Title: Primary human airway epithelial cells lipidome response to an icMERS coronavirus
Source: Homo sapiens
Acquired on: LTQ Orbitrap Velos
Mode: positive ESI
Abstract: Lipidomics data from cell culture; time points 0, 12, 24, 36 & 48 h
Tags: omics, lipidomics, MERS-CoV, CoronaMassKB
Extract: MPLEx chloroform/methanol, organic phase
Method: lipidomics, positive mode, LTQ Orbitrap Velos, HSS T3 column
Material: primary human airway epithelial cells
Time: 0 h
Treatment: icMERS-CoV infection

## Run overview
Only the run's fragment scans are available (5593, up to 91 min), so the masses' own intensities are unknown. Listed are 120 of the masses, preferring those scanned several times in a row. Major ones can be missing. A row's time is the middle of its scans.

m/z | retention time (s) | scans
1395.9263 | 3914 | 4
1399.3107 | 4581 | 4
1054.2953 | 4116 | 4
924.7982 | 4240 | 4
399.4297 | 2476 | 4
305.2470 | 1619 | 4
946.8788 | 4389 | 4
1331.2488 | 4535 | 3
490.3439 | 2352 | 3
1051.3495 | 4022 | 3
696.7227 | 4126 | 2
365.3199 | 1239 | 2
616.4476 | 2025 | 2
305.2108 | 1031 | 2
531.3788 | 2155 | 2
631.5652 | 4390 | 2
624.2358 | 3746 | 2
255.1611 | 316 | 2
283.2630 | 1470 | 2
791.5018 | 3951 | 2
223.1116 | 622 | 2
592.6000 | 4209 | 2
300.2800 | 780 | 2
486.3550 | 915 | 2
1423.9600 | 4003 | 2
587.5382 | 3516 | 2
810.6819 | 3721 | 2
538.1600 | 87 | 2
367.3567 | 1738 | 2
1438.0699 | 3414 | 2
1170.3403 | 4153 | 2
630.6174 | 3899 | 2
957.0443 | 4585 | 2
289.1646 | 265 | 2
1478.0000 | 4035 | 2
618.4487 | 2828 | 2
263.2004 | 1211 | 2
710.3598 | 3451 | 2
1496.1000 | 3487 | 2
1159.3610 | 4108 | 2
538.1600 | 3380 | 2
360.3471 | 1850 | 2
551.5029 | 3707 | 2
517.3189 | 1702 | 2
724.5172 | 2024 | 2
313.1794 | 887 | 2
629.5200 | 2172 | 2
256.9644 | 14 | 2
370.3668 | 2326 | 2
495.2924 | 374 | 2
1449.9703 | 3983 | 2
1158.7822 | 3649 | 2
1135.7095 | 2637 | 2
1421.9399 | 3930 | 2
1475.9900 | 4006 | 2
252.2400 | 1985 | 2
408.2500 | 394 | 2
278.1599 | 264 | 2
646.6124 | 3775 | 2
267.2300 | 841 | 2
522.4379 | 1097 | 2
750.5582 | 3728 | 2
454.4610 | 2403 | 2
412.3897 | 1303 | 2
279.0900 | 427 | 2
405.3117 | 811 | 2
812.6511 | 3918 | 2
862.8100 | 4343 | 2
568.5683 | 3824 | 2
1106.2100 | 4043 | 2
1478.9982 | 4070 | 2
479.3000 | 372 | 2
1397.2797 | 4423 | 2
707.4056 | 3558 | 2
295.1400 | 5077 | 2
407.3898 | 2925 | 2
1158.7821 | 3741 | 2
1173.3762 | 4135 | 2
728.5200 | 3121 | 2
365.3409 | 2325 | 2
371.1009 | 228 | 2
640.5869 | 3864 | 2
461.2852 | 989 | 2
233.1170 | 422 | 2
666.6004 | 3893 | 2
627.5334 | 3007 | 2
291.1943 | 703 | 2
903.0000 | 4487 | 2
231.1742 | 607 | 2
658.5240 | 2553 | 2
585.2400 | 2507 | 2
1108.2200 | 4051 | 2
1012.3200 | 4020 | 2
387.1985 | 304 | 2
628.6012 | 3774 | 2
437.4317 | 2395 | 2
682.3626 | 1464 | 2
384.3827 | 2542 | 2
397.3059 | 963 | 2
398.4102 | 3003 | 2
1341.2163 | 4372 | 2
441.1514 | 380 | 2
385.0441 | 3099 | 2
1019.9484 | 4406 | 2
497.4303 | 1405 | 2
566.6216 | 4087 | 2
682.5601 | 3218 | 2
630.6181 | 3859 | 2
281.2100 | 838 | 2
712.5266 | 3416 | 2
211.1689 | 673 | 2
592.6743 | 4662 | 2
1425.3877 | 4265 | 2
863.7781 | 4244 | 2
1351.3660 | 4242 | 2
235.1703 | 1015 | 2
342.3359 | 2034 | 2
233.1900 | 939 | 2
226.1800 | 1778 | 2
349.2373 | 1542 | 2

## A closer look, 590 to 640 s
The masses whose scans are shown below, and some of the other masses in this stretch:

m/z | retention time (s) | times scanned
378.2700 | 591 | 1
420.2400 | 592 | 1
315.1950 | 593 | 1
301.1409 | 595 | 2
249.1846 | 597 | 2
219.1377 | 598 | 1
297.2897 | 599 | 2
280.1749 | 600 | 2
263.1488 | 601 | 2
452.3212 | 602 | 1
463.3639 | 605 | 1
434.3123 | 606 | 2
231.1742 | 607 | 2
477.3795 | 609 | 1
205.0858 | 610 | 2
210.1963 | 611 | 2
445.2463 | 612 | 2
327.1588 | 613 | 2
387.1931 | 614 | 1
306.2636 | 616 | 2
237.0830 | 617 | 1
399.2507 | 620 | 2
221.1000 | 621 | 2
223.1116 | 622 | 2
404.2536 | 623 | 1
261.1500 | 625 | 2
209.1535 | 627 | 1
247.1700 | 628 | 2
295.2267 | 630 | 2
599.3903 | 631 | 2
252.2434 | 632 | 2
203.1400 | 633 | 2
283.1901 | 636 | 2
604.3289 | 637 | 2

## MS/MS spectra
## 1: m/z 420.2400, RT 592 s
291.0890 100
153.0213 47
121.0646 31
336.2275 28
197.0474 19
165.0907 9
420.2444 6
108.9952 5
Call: [M+NH4]+ of C20H34O6S, probably entsufon, CC(C)(C)CC(C)(C)c1ccc(OCCOCCOCCS(=O)(=O)O)cc1. (p = 0.81). Class: Benzene and substituted derivatives.
Ranked candidates for C20H34O6S [M+NH4]+:
  entsufon, CC(C)(C)CC(C)(C)c1ccc(OCCOCCOCCS(=O)(=O)O)cc1 0.81
  other 0.19
Assigned peaks:
  108.9952 = C2H5O3S+
  121.0646 = C8H9O+
  153.0213 = C4H9O4S+ (piece *CCOCCS(=O)(=O)O)
  165.0907 = C10H13O2+
  197.0474 = C6H13O5S+ (piece *CCOCCOCCS(=O)(=O)O)
  291.0890 = C12H19O6S+ (piece *c1ccc(OCCOCCOCCS(=O)(=O)O)cc1)
  336.2275 = C20H32O4+•
  420.2444 = C20H38NO6S+ (precursor)

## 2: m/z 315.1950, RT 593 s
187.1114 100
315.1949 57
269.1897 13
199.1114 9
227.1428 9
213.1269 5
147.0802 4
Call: Neutral formula C20H26O3 ([M+H]+); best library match 1,4a-dimethyl-9-oxo-7-propan-2-yl-3,4,10,10a-tetrahydro-2H-phenanthrene-1-carboxylic acid, SMILES CC(C)c1ccc2c(c1)C(=O)CC1C(C)(C(=O)O)CCCC21C. Belongs to Lipids and lipid-like molecules / Prenol lipids.
Assigned peaks:
  147.0802 = C10H11O+
  187.1114 = C13H15O+
  199.1114 = C14H15O+
  213.1269 = C15H17O+
  227.1428 = C16H19O+
  269.1897 = C19H25O+
  315.1949 = C20H27O3+ (precursor)

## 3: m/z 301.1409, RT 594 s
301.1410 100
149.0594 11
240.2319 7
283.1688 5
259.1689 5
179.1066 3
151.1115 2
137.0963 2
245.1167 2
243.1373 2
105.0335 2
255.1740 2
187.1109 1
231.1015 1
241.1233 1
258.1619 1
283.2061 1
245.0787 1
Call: Tentative composition C16H22NaO4+. (p = 0.83).
Assigned peaks:
  105.0335 = C7H5O+
  137.0963 = C9H13O+
  149.0594 = C9H9O2+
  151.1115 = C10H15O+
  179.1066 = C11H15O2+
  187.1109 = C13H15O+
  231.1015 = C14H15O3+
  243.1373 = C16H19O2+
  245.0787 = C12H14NaO4+
  245.1167 = C15H17O3+
  301.1410 = C16H22NaO4+ (precursor)

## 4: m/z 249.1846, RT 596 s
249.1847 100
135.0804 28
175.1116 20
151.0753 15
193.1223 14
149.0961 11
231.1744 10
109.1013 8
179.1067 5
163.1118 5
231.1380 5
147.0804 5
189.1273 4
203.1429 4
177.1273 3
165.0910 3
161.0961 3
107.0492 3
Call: The ion is C16H25O2+. (p = 1.00).
Assigned peaks:
  107.0492 = C7H7O+
  109.1013 = C8H13+
  135.0804 = C9H11O+
  147.0804 = C10H11O+
  149.0961 = C10H13O+
  151.0753 = C9H11O2+
  161.0961 = C11H13O+
  163.1118 = C11H15O+
  165.0910 = C10H13O2+
  175.1116 = C12H15O+
  177.1273 = C12H17O+
  179.1067 = C11H15O2+
  189.1273 = C13H17O+
  193.1223 = C12H17O2+
  203.1429 = C14H19O+
  231.1744 = C16H23O+
  249.1847 = C16H25O2+ (precursor)

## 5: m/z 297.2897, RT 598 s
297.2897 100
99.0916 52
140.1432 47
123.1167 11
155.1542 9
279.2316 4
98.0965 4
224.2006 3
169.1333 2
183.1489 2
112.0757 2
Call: Ion C18H37N2O+, likely [M+H]+ of C18H36N2O; structure open. (p = 0.86).
Ranked candidates for C18H36N2O [M+H]+:
  N-(2,2,6,6-tetramethylpiperidin-4-yl)nonanamide, CCCCCCCCC(=O)NC1CC(C)(C)NC(C)(C)C1 0.16
  CC1(C)CC(OC2CC(C)(C)NC(C)(C)C2)CC(C)(C)N1 0.14
  CC1(C)CCCC(C)(C)N1N1C(C)(C)CC(O)CC1(C)C 0.10
  other 0.60
Assigned peaks:
  98.0965 = C6H12N+
  99.0916 = C5H11N2+
  112.0757 = C6H10NO+
  123.1167 = C9H15+
  140.1432 = C9H18N+
  155.1542 = C9H19N2+
  169.1333 = C9H17N2O+
  183.1489 = C10H19N2O+
  224.2006 = C14H26NO+
  297.2897 = C18H37N2O+ (precursor)

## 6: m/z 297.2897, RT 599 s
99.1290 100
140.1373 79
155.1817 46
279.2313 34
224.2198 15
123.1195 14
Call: The ion is C18H37N2O+. This scan alone may not settle the call. Much of the strong signal is not assigned to this ion.

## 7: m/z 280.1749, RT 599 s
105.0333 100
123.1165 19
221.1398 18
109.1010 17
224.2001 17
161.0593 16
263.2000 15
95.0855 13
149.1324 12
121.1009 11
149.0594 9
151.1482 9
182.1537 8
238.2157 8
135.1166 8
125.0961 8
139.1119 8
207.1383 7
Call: Tentative composition C12H26NO6+. The call may need more than this one scan. (p = 0.55).
Ranked candidates for C12H22O6 [M+NH4]+:
  CCOC(=O)CCCCC(=O)OCCOCCO (in silico) 0.10
  other 0.90
Assigned peaks:
  95.0855 = C7H11+
  105.0333 = C7H5O+
  109.1010 = C8H13+
  121.1009 = C9H13+
  123.1165 = C9H15+
  125.0961 = C8H13O+
  135.1166 = C10H15+
  139.1119 = C9H15O+
  149.0594 = C9H9O2+
  149.1324 = C11H17+
  151.1482 = C11H19+
  182.1537 = C11H20NO+

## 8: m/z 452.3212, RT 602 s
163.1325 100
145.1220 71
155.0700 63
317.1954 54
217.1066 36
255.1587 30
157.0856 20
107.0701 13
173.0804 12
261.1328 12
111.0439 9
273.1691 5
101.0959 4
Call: Bis[2-(2-butoxyethoxy)ethyl] hexandioate, CCCCOCCOCCOC(=O)CCCCC(=O)OCCOCCOCCCC or a close isomer (C22H42O8, [M+NH4]+). (p = 0.94).
Ranked candidates for C22H42O8 [M+NH4]+:
  Bis[2-(2-butoxyethoxy)ethyl] hexandioate, CCCCOCCOCCOC(=O)CCCCC(=O)OCCOCCOCCCC 0.36
  bis[2-[2-(2-methylpropoxy)ethoxy]ethyl] hexanedioate, CC(C)COCCOCCOC(=O)CCCCC(=O)OCCOCCOCC(C)C 0.07
  bis[2-(2-butoxyethoxy)ethyl] 3-methylpentanedioate, CCCCOCCOCCOC(=O)CC(C)CC(=O)OCCOCCOCCCC 0.03
  other 0.54
Assigned peaks:
  101.0959 = C6H13O+
  107.0701 = C4H11O3+
  111.0439 = C6H7O2+
  145.1220 = C8H17O2+
  155.0700 = C8H11O3+
  157.0856 = C8H13O3+
  163.1325 = C8H19O3+
  173.0804 = C8H13O4+
  217.1066 = C10H17O5+

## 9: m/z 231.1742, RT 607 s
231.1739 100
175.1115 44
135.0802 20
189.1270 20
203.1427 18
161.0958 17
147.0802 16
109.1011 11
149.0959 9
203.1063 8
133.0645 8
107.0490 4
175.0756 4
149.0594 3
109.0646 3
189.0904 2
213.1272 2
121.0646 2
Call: The ion is C16H23O+. (p = 0.99).
Assigned peaks:
  107.0490 = C7H7O+
  109.0646 = C7H9O+
  109.1011 = C8H13+
  121.0646 = C8H9O+
  133.0645 = C9H9O+
  135.0802 = C9H11O+
  147.0802 = C10H11O+
  149.0959 = C10H13O+
  161.0958 = C11H13O+
  175.1115 = C12H15O+
  189.1270 = C13H17O+
  203.1427 = C14H19O+
  231.1739 = C16H23O+ (precursor)

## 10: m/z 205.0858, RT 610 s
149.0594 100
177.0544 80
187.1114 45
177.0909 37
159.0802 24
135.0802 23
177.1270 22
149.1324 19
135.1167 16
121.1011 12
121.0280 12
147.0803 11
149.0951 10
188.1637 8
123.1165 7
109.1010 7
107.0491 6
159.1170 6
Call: The ion is C12H13O3+. (p = 0.99).
Assigned peaks:
  107.0491 = C7H7O+
  121.0280 = C7H5O2+
  121.1011 = C9H13+
  135.0802 = C9H11O+
  147.0803 = C10H11O+
  149.0594 = C9H9O2+
  149.0951 = C10H13O+
  159.0802 = C11H11O+
  177.0544 = C10H9O3+
  177.0909 = C11H13O2+

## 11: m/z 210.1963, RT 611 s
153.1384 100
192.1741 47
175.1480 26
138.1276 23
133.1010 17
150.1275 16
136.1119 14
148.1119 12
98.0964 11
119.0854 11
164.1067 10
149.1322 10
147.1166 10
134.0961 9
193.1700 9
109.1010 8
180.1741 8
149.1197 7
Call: Ion C12H24N3+, likely [M+H]+ of C12H23N3; structure open. This scan alone may not settle the call. (p = 0.79).
Assigned peaks:
  98.0964 = C6H12N+
  109.1010 = C8H13+
  136.1119 = C9H14N+
  138.1276 = C9H16N+
  149.1322 = C11H17+
  150.1275 = C10H16N+
  153.1384 = C9H17N2+
  193.1700 = C12H21N2+

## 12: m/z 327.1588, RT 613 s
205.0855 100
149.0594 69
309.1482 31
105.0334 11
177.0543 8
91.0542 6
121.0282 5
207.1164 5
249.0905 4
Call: The ion is C20H23O4+. (p = 1.00). Class: Organooxygen compounds.
Assigned peaks:
  91.0542 = C7H7+
  105.0334 = C7H5O+
  121.0282 = C7H5O2+
  149.0594 = C9H9O2+
  177.0543 = C10H9O3+
  205.0855 = C12H13O3+
  207.1164 = C16H15+
  249.0905 = C17H13O2+
  309.1482 = C20H21O3+

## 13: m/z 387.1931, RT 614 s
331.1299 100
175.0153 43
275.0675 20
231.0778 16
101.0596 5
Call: Losses from the precursor: C4H8 to 331.1299. Ranked ion formulas (unconfirmed): C19H32O6P+ 0.31. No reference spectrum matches.

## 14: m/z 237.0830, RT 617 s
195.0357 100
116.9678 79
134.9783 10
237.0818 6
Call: Likely inorganic or metal-containing ion. (p = 0.93)

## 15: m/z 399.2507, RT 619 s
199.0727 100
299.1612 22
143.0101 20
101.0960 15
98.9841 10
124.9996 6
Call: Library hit: Tri(butoxyethyl)phosphate; C18H39O7P; [M+H]+; CCCCOCCOP(=O)(OCCOCCCC)OCCOCCCC. Class: Organic acids and derivatives > Organic phosphoric acids and derivatives.
Assigned peaks:
  98.9841 = H4O4P+
  101.0960 = C6H13O+ (piece *CCOCCCC)
  124.9996 = C2H6O4P+
  143.0101 = C2H8O5P+
  199.0727 = C6H16O5P+
  299.1612 = C12H28O6P+ (piece *OP(=O)(OCCOCCCC)OCCOCCCC)

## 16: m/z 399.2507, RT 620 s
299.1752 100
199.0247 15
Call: The ion is C18H40O7P+. This scan alone may not settle the call.

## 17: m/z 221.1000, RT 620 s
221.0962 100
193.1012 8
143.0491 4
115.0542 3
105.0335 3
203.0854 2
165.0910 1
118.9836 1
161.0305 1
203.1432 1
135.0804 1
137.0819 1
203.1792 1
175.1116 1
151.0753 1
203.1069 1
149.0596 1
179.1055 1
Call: Fragments with one fitting formula: 137.0819 C6H9N4+, 135.0804 C9H11O+, 115.0542 C9H7+. Formula: undetermined. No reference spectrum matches.

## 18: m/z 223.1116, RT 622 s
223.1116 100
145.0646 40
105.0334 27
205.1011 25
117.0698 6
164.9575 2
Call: Ion C16H15O+, likely [M+H]+ of C16H14O; structure open. (p = 0.92).
Ranked candidates for C16H14O [M+H]+:
  Dypnone, CC(=CC(=O)c1ccccc1)c1ccccc1 0.27
  2-methyl-1,3-diphenylprop-2-en-1-one, CC(=Cc1ccccc1)C(=O)c1ccccc1 0.04
  other 0.69
Assigned peaks:
  105.0334 = C7H5O+
  117.0698 = C9H9+
  145.0646 = C10H9O+
  205.1011 = C16H13+
  223.1116 = C16H15O+ (precursor)

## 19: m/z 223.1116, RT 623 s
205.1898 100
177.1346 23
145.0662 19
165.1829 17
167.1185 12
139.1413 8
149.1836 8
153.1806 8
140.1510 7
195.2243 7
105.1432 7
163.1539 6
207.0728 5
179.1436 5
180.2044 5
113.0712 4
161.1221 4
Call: The ion is C16H15O+. This scan alone may not settle the call. Much of the strong signal is not assigned to this ion.

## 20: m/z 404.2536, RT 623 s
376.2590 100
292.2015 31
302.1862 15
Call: Tentative composition C22H34N3O4+. (p = 0.83).
Assigned peaks:
  292.2015 = C16H26N3O2+
  302.1862 = C17H24N3O2+
  376.2590 = C21H34N3O3+

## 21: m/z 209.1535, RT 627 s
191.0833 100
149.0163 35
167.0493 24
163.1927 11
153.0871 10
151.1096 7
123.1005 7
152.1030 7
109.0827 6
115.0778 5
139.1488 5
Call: Tentative composition C13H21O2+. The call may need more than this one scan. Much of the strong signal is not assigned to this ion.

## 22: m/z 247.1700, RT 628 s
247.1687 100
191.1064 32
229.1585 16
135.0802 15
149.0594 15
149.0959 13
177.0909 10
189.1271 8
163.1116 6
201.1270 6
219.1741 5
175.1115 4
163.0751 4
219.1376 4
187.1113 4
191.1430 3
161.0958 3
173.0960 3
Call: The ion is C16H23O2+. (p = 1.00).
Assigned peaks:
  135.0802 = C9H11O+
  149.0594 = C9H9O2+
  149.0959 = C10H13O+
  161.0958 = C11H13O+
  163.0751 = C10H11O2+
  163.1116 = C11H15O+
  173.0960 = C12H13O+
  175.1115 = C12H15O+
  177.0909 = C11H13O2+
  187.1113 = C13H15O+
  189.1271 = C13H17O+
  191.1064 = C12H15O2+
  191.1430 = C13H19O+
  201.1270 = C14H17O+
  219.1376 = C14H19O2+
  219.1741 = C15H23O+
  229.1585 = C16H21O+
  247.1687 = C16H23O2+ (precursor)

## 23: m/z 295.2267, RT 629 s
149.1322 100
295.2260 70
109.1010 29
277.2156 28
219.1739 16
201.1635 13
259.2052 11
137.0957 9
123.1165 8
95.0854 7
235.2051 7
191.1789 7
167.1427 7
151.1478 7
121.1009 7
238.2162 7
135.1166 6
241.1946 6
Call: The ion is C18H31O3+. (p = 1.00).
Assigned peaks:
  95.0854 = C7H11+
  109.1010 = C8H13+
  121.1009 = C9H13+
  123.1165 = C9H15+
  135.1166 = C10H15+
  137.0957 = C9H13O+
  149.1322 = C11H17+
  151.1478 = C11H19+
  167.1427 = C11H19O+
  191.1789 = C14H23+
  201.1635 = C15H21+
  219.1739 = C15H23O+
  235.2051 = C16H27O+
  241.1946 = C18H25+
  259.2052 = C18H27O+
  277.2156 = C18H29O2+
  295.2260 = C18H31O3+ (precursor)

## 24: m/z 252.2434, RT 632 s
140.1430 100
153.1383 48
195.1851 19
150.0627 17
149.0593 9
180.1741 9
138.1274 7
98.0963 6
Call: Ion C15H30N3+, likely [M+H]+ of C15H29N3; structure open. (p = 0.96).
Assigned peaks:
  98.0963 = C6H12N+
  138.1274 = C9H16N+
  140.1430 = C9H18N+
  153.1383 = C9H17N2+
  180.1741 = C12H22N+
  195.1851 = C12H23N2+

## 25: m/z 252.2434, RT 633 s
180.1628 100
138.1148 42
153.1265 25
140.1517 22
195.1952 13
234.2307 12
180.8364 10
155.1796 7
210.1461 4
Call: Ion C15H30N3+, likely [M+H]+ of C15H29N3; structure open. This scan alone may not settle the call. (p = 0.91).
Assigned peaks:
  155.1796 = C11H23+

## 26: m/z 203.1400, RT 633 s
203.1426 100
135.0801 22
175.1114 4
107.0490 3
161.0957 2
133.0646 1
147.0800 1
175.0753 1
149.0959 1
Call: Ion C14H19O+, likely [M+H]+ of C14H18O; structure open. (p = 0.75).
Assigned peaks:
  107.0490 = C7H7O+
  133.0646 = C9H9O+
  135.0801 = C9H11O+
  147.0800 = C10H11O+
  149.0959 = C10H13O+
  161.0957 = C11H13O+
  175.1114 = C12H15O+
  203.1426 = C14H19O+ (precursor)

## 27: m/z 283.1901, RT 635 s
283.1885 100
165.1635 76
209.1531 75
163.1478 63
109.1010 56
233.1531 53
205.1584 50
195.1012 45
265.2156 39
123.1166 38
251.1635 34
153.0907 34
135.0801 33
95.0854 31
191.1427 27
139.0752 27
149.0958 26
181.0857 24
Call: Ion C16H27O4+, likely [M+H]+ of C16H26O4; structure open. (p = 0.87).
Assigned peaks:
  95.0854 = C7H11+
  109.1010 = C8H13+
  123.1166 = C9H15+
  135.0801 = C9H11O+
  139.0752 = C8H11O2+
  149.0958 = C10H13O+
  153.0907 = C9H13O2+
  163.1478 = C12H19+
  165.1635 = C12H21+
  181.0857 = C10H13O3+
  191.1427 = C13H19O+
  195.1012 = C11H15O3+
  205.1584 = C14H21O+
  209.1531 = C13H21O2+
  233.1531 = C15H21O2+
  251.1635 = C15H23O3+
  283.1885 = C16H27O4+ (precursor)

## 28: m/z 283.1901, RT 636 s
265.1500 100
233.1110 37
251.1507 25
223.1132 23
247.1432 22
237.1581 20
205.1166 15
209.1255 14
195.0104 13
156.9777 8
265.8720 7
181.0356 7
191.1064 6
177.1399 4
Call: Tentative composition C16H27O4+. This scan alone may not settle the call. Much of the strong signal is not assigned to this ion.

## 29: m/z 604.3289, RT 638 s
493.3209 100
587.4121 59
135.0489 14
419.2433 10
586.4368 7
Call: Tentative composition C36H46NO7+. This scan alone may not settle the call.

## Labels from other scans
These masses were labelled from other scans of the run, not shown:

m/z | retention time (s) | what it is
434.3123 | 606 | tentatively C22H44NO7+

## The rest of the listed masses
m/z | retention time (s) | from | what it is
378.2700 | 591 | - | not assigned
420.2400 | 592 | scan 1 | likely entsufon, C20H34O6S [M+NH4]+, usually a lab contaminant
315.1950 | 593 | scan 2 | putatively 1,4a-dimethyl-9-oxo-7-propan-2-yl-3,4,10,10a-tetrahydro-2H-phenanthrene-1-carboxylic acid, C20H26O3 [M+H]+
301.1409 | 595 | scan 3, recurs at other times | tentatively C16H22NaO4+ (perhaps background, or a peak's tail)
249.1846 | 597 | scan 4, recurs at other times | C16H25O2+ (perhaps background, or a peak's tail)
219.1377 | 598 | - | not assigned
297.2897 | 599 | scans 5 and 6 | probably C18H36N2O [M+H]+
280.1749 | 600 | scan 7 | tentatively C12H26NO6+
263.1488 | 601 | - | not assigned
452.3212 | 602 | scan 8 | Bis[2-(2-butoxyethoxy)ethyl] hexandioate or an isomer, C22H42O8 [M+NH4]+, usually a lab contaminant
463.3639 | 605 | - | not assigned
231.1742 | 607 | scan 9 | C16H23O+
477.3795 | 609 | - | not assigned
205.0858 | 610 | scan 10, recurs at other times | C12H13O3+ (perhaps background, or a peak's tail)
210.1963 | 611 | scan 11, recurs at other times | probably C12H23N3 [M+H]+ (perhaps background, or a peak's tail)
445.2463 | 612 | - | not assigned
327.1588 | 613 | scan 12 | C20H23O4+
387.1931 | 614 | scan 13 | not assigned
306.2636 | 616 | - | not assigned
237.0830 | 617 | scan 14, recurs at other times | probably an inorganic or metal-containing ion (perhaps background, or a peak's tail)
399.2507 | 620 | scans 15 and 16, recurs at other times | putatively Tri(butoxyethyl)phosphate, C18H39O7P [M+H]+, usually a lab contaminant (perhaps background, or a peak's tail)
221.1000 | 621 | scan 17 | not assigned
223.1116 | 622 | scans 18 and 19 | probably C16H14O [M+H]+
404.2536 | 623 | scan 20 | tentatively C22H34N3O4+
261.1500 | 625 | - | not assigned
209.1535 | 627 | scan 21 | tentatively C13H21O2+ (the spectrum may be mixed)
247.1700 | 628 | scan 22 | C16H23O2+
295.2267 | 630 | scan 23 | C18H31O3+
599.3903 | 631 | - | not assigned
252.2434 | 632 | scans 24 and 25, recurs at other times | probably C15H29N3 [M+H]+ (perhaps background, or a peak's tail)
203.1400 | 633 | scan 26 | probably C14H18O [M+H]+
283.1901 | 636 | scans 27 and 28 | probably C16H26O4 [M+H]+
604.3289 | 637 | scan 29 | tentatively C36H46NO7+